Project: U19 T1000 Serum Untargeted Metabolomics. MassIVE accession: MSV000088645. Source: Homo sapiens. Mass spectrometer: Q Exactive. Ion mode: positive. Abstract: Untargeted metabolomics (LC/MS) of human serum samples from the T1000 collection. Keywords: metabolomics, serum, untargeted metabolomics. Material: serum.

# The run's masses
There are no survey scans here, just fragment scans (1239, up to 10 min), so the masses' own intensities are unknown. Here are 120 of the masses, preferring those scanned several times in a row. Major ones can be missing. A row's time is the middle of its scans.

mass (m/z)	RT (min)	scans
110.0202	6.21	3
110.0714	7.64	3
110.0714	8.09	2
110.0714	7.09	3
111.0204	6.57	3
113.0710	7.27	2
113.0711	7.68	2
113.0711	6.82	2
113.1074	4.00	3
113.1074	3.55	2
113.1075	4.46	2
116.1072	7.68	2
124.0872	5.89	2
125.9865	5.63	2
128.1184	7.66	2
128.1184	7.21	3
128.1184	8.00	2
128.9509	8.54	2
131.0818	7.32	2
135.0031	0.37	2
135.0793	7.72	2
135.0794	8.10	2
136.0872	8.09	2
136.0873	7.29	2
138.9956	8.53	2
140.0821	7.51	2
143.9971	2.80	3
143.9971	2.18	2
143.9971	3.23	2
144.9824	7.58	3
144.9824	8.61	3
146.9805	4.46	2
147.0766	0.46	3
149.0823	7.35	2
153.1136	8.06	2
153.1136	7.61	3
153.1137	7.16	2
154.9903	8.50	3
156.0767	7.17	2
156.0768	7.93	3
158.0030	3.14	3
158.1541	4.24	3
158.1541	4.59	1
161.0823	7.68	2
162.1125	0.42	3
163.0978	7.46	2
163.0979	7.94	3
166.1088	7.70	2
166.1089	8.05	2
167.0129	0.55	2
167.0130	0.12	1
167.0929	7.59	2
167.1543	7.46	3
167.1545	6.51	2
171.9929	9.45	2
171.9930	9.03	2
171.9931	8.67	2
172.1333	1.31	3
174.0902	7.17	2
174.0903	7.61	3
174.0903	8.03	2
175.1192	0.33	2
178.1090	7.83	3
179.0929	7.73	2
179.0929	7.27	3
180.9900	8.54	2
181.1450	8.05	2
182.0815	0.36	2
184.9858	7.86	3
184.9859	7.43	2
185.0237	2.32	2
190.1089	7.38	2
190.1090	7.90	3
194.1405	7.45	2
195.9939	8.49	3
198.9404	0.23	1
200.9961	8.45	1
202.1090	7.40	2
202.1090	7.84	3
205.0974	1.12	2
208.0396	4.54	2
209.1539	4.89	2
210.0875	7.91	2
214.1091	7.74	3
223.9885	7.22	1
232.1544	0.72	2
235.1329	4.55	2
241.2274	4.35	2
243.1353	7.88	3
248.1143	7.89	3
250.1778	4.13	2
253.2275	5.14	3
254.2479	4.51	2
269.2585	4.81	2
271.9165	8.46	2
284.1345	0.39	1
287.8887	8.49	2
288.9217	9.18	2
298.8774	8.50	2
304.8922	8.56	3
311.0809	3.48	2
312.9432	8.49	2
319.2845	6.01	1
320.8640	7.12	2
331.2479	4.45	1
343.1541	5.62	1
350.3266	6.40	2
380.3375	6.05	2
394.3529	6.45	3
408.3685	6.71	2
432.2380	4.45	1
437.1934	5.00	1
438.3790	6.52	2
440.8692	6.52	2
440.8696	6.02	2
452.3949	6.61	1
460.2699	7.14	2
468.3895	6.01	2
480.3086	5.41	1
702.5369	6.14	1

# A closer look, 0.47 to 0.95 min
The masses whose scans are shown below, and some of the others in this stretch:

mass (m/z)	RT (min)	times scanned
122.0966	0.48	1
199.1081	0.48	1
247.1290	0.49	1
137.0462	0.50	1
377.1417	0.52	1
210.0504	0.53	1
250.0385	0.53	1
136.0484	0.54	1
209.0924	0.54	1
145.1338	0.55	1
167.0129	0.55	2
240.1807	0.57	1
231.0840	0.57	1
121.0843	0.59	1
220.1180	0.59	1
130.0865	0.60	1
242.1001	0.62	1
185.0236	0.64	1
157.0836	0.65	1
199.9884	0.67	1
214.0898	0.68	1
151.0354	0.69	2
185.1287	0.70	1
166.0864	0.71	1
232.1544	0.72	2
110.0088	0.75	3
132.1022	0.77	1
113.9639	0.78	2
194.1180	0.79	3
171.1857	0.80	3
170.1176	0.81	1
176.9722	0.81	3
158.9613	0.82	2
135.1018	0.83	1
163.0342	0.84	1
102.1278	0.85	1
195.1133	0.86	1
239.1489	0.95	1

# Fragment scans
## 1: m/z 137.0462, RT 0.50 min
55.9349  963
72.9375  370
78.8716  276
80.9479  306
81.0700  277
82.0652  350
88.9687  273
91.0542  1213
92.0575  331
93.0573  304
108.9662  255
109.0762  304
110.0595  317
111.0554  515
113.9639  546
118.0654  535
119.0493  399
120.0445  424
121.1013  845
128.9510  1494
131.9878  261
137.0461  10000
The ion is C5H5N4O+. This scan alone may not settle the call.

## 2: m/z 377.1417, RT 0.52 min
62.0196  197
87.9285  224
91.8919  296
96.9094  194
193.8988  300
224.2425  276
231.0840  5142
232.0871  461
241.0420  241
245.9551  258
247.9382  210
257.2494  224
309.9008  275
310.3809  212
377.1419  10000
Ion formula probably C14H26NaO10+.
Assigned peaks: 377.1419: C14H26NaO10+ precursor; 231.0840: C8H16NaO6+

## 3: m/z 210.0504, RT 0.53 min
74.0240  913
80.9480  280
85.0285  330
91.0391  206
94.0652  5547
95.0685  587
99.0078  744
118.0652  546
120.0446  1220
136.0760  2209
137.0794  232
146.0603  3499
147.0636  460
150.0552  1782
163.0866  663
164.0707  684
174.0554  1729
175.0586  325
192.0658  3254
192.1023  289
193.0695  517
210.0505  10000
By mass alone: 99.0078 C4H3O3+, 85.0285 C4H5O2+, 74.0240 C2H4NO2+.

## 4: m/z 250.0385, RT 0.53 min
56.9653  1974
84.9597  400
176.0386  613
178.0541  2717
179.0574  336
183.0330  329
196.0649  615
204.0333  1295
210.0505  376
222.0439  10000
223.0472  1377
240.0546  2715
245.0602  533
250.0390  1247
Likely calcium adduct ion: CaC10H12NO4+.

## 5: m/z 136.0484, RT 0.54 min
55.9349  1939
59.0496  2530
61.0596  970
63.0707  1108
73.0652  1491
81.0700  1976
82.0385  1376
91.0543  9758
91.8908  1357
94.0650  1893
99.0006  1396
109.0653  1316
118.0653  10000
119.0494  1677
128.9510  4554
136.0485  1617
Ion formula probably C4H7N3NaO+. Another ion of the same compound would help confirm this. Much of the strong signal is not assigned to this ion.

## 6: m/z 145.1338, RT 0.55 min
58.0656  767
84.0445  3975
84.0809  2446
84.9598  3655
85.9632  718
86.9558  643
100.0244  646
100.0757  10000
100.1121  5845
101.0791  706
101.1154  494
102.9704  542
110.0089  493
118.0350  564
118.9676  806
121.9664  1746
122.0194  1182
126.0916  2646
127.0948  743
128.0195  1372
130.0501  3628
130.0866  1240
Ion formula probably C7H17N2O+.

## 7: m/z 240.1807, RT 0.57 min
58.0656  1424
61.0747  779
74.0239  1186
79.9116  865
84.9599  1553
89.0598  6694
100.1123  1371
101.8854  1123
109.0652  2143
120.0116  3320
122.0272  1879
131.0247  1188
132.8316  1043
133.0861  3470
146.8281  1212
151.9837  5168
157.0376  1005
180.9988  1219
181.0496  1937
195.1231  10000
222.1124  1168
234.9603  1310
Ion formula probably C10H26NO5+.

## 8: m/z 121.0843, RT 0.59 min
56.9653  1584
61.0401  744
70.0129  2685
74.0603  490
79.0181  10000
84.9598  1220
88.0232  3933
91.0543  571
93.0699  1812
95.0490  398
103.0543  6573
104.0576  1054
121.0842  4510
Ion formula probably C8H10N+. The selected precursor is its M+1 isotope peak.

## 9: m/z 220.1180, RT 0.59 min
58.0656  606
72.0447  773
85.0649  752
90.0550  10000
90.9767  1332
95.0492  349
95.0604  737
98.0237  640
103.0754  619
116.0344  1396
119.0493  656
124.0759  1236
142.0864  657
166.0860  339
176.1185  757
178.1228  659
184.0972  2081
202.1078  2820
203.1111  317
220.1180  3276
Level 2: pantothenic acid | C9H17NO5 | [M+H]+ | CC(C)(CO)C(O)C(=O)NCCC(=O)O A positional isomer or stereoisomer could give the same spectrum.
Assigned peaks: 220.1180: C9H18NO5+ precursor; 202.1078: C9H16NO4+ (loss of H2O); 184.0972: C9H14NO3+ (loss of 2 H2O); 166.0860: C9H12NO2+ (loss of 3 H2O); 142.0864: C7H12NO2+ (loss of C2H6O3); 124.0759: C7H10NO+; 116.0344: C4H6NO3+; 103.0754: C5H11O2+; 98.0237: C4H4NO2+; 95.0492: C6H7O+; 90.0550: C3H8NO2+; 85.0649: C5H9O+; 72.0447: C3H6NO+

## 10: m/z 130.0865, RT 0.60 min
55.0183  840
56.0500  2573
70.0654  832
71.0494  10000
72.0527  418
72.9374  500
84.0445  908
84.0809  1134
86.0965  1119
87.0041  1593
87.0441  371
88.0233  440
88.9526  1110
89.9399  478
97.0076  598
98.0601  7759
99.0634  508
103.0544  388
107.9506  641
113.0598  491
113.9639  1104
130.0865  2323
Likely formula C6H11NO2 ([M+H]+, ion C6H12NO2+).
Assigned peaks: 130.0865: C6H12NO2+ precursor; 113.0598: C6H9O2+ (loss of NH3); 98.0601: C5H8NO+ (loss of CH4O); 86.0965: C5H12N+ (loss of CO2); 84.0809: C5H10N+ (loss of CH2O2); 84.0445: C4H6NO+ (loss of C2H6O); 71.0494: C4H7O+ (loss of C2H5NO); 70.0654: C4H8N+ (loss of C2H4O2); 56.0500: C3H6N+ (loss of C3H6O2); 55.0183: C3H3O+ (loss of C3H9NO)

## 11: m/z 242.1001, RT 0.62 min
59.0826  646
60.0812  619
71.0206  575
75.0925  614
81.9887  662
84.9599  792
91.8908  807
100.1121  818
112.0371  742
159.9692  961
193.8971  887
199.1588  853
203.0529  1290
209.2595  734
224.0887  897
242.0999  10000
Elutes with scan 9, and together they fit one molecule, C9H17NO5, as [M+H]+ there and [M+Na]+ here. That would make the ion C9H17NNaO5+.

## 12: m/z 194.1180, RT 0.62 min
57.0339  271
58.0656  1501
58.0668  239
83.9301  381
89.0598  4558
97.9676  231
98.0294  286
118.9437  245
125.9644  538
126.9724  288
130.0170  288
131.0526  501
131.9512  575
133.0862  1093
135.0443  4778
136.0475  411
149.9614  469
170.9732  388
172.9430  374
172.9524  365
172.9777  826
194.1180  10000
Ion formula probably C11H16NO2+.
Assigned peaks: 194.1180: C11H16NO2+ precursor; 135.0443: C8H7O2+ (loss of C3H9N); 58.0656: C3H8N+; 57.0339: C3H5O+
Possible structures for C11H16NO2 [M]+ (probability): 0.40 (3-carboxyphenyl)methyl-trimethylazanium, C[N+](C)(C)Cc1cccc(C(=O)O)c1; 0.05 (4-carboxyphenyl)methyl-trimethylazanium, C[N+](C)(C)Cc1ccc(C(=O)O)cc1; 0.55 other

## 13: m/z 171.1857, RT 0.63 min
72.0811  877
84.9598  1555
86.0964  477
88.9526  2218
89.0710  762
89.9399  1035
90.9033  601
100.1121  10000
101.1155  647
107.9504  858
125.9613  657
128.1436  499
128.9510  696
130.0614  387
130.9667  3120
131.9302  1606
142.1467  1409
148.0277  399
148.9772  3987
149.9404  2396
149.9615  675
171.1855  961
Likely formula C10H22N2 ([M+H]+, ion C10H23N2+). Much of the strong signal is not assigned to this ion.

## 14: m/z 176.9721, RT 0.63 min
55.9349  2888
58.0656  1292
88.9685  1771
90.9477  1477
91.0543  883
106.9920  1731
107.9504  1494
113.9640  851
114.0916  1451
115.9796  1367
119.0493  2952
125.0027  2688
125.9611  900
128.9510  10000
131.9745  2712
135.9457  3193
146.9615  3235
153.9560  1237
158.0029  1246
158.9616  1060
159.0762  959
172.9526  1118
Likely inorganic or metal-containing ion.

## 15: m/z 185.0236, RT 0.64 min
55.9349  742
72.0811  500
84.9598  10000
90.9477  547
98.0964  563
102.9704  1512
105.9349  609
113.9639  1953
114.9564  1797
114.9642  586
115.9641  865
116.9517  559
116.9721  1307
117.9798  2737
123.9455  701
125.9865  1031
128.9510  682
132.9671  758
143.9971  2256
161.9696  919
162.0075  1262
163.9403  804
Likely inorganic or metal-containing ion.

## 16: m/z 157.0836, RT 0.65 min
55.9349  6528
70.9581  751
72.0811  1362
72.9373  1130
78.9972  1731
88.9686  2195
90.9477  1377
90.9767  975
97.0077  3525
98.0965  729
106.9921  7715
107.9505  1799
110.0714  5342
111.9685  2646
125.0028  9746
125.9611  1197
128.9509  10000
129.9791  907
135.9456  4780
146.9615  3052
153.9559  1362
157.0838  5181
Ion formula probably C6H14NaO3+. Another ion of the same compound would help confirm this. Much of the strong signal is not assigned to this ion.

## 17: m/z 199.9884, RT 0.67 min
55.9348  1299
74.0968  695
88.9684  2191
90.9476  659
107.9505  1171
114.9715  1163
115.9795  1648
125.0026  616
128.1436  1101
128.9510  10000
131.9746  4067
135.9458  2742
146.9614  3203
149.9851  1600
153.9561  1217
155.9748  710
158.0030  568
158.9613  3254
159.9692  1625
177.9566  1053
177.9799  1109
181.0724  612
Likely inorganic or metal-containing ion.

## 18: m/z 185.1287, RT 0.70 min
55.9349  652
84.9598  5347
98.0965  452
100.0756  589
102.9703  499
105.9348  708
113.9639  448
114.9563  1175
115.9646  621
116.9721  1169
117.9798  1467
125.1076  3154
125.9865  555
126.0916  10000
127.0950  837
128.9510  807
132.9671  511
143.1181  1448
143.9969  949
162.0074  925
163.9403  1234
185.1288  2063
[M+H]+ of C9H16N2O2; best candidate, uncertain: N-[3-(2-oxopyrrolidin-1-yl)propyl]acetamide, CC(=O)NCCCN1CCCC1=O.
Assigned peaks: 185.1288: C9H17N2O2+ precursor; 143.1181: C7H15N2O+ (loss of C2H2O); 126.0916: C7H12NO+ (loss of C2H5NO); 125.1076: C7H13N2+ (loss of C2H4O2); 100.0756: C5H10NO+ (loss of C4H7NO); 98.0965: C6H12N+ (loss of C3H5NO2)
Possible structures for C9H16N2O2 [M+H]+ (probability): 0.50 N-[3-(2-oxopyrrolidin-1-yl)propyl]acetamide, CC(=O)NCCCN1CCCC1=O; 0.50 other

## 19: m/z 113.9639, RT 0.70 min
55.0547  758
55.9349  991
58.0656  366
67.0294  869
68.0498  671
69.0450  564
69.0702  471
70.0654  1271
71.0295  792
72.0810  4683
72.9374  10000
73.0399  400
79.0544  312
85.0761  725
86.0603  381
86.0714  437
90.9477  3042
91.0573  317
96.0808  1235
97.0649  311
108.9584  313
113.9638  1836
Likely iron adduct ion: FeC2H4NO+. This scan alone may not settle the call.

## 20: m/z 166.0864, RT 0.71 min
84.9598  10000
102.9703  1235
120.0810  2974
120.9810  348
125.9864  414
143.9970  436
The ion is C9H12NO2+. Much of the strong signal is not assigned to this ion.

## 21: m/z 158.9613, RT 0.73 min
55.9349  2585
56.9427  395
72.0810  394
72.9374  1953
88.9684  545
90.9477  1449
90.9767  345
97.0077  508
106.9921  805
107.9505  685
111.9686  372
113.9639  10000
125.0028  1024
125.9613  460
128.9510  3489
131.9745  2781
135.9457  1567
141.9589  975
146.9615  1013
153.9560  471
Likely salt cluster ion.

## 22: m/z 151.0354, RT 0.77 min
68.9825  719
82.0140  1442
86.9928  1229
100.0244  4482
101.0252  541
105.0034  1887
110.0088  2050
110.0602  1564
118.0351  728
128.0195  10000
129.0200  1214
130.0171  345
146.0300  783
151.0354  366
Likely magnesium adduct ion: MgC5H7N2O2+.

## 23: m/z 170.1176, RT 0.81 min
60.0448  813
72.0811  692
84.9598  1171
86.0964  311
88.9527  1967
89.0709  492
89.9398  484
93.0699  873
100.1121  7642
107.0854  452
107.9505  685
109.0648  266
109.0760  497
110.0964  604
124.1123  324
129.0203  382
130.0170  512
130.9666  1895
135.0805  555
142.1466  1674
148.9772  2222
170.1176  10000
Ion formula probably C9H16NO2+.
Assigned peaks: 170.1176: C9H16NO2+ precursor; 135.0805: C9H11O+ (loss of H2O + NH3); 124.1123: C8H14N+ (loss of CH2O2); 110.0964: C7H12N+ (loss of C2H4O2); 107.0854: C8H11+ (loss of CH5NO2); 100.1121: C6H14N+ (loss of C3H2O2); 93.0699: C7H9+ (loss of C2H7NO2); 86.0964: C5H12N+ (loss of C4H4O2); 72.0811: C4H10N+ (loss of C5H6O2); 60.0448: C2H6NO+

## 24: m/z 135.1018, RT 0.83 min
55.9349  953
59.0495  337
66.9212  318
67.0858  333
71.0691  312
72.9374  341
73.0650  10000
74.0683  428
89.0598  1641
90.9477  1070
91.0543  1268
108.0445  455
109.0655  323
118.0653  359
Likely 2-(2-Ethoxyethoxy)ethanol, CCOCCOCCO (C6H14O3, [M+H]+). Likely class: Organooxygen compounds.
Assigned peaks: 89.0598: C4H9O2+ (loss of C2H6O); 73.0650: C4H9O+ (loss of C2H6O2)
Possible structures for C6H14O3 [M+H]+ (probability): 0.81 2-(2-Ethoxyethoxy)ethanol, CCOCCOCCO; 0.19 other

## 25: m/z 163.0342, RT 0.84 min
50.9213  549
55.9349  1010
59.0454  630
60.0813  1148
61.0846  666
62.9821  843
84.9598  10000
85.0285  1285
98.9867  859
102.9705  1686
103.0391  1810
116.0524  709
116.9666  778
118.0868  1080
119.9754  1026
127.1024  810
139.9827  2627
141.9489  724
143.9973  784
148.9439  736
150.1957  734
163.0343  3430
By mass alone: 85.0285 C4H5O2+.

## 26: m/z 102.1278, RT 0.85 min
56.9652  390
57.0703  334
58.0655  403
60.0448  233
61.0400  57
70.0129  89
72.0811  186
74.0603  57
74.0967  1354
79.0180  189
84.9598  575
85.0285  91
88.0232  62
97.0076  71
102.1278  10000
Likely formula C6H15N ([M+H]+, ion C6H16N+). Likely class: Organonitrogen compounds.
Assigned peaks: 102.1278: C6H16N+ precursor; 74.0967: C4H12N+ (loss of C2H4); 72.0811: C4H10N+ (loss of C2H6); 58.0655: C3H8N+ (loss of C3H8); 57.0703: C4H9+ (loss of C2H7N)
Possible structures for C6H15N [M+H]+ (probability): 0.62 Triethylamine, CCN(CC)CC; 0.38 other

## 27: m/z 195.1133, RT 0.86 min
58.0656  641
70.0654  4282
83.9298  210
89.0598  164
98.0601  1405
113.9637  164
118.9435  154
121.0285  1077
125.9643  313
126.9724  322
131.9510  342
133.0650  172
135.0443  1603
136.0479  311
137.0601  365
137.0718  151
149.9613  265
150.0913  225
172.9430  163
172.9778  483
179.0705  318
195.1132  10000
Tentatively O=C1C2CCCN2C(=O)C2CCCN12 or a related isomer (C10H14N2O2, [M+H]+).
Assigned peaks: 195.1132: C10H15N2O2+ precursor; 150.0913: C9H12NO+ (loss of CH3NO); 137.0601: C8H9O2+ (loss of C2H6N2); 135.0443: C8H7O2+ (loss of C2H8N2); 133.0650: C9H9O+ (loss of CH6N2O); 121.0285: C7H5O2+ (loss of C3H10N2); 98.0601: C5H8NO+ (loss of C5H7NO); 70.0654: C4H8N+; 58.0656: C3H8N+

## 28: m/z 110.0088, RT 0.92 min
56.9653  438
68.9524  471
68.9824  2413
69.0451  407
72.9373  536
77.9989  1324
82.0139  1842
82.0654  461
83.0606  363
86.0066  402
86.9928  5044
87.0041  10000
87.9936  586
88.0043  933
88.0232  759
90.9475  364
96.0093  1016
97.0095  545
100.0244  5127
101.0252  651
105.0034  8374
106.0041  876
Likely magnesium adduct ion: MgC3H4NO2+.

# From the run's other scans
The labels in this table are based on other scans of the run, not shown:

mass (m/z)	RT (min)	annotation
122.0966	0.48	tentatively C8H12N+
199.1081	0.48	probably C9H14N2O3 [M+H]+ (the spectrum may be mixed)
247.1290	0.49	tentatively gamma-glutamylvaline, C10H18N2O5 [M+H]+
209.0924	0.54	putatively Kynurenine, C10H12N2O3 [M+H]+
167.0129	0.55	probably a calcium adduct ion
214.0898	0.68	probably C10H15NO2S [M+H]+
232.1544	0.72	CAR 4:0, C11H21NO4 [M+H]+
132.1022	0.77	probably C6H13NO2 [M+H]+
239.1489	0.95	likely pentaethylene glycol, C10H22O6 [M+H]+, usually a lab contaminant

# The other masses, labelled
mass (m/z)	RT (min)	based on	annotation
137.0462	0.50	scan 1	probably C5H5N4O+
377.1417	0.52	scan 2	tentatively C14H26NaO10+
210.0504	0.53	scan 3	unassigned
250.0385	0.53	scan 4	probably a calcium adduct ion
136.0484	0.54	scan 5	tentatively C4H7N3NaO+ (the spectrum may be mixed)
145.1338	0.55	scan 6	tentatively C7H17N2O+
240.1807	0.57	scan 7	tentatively C10H26NO5+
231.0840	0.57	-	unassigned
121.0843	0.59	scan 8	perhaps an isotope peak of C8H10N+
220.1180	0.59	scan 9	putatively pantothenic acid, C9H17NO5 [M+H]+
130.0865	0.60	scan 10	probably C6H11NO2 [M+H]+
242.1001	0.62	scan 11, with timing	probably [M+Na]+ of the molecule that gives 220.1180 (putatively pantothenic acid)
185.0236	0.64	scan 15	probably an inorganic or metal-containing ion
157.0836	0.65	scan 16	tentatively C6H14NaO3+ (the spectrum may be mixed)
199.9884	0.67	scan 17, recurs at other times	probably an inorganic or metal-containing ion (perhaps background, or a peak's tail)
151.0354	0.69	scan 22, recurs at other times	probably a magnesium adduct ion (perhaps background, or a peak's tail)
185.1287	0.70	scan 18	tentatively N-[3-(2-oxopyrrolidin-1-yl)propyl]acetamide, C9H16N2O2 [M+H]+
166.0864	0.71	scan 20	probably C9H12NO2+ (the spectrum may be mixed)
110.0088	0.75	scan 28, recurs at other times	probably a magnesium adduct ion (perhaps background, or a peak's tail)
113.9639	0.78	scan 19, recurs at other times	probably an iron adduct ion (perhaps background, or a peak's tail)
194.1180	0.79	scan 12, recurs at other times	tentatively C11H16NO2+ (perhaps background, or a peak's tail)
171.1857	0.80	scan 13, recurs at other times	probably C10H22N2 [M+H]+ (the spectrum may be mixed) (perhaps background, or a peak's tail)
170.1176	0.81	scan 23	tentatively C9H16NO2+
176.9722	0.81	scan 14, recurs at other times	probably an inorganic or metal-containing ion (perhaps background, or a peak's tail)
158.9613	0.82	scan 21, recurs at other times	probably a salt cluster ion (perhaps background, or a peak's tail)
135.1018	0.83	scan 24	likely 2-(2-Ethoxyethoxy)ethanol, C6H14O3 [M+H]+, usually a lab contaminant
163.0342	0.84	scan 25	unassigned
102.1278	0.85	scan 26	probably C6H15N [M+H]+
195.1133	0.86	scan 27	tentatively O=C1C2CCCN2C(=O)C2CCCN12 or an isomer, C10H14N2O2 [M+H]+

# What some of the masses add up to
- At 0.59 min, 2 masses probably come from one molecule, putatively pantothenic acid (C9H17NO5): 220.1180 [M+H]+ and 242.1001 [M+Na]+.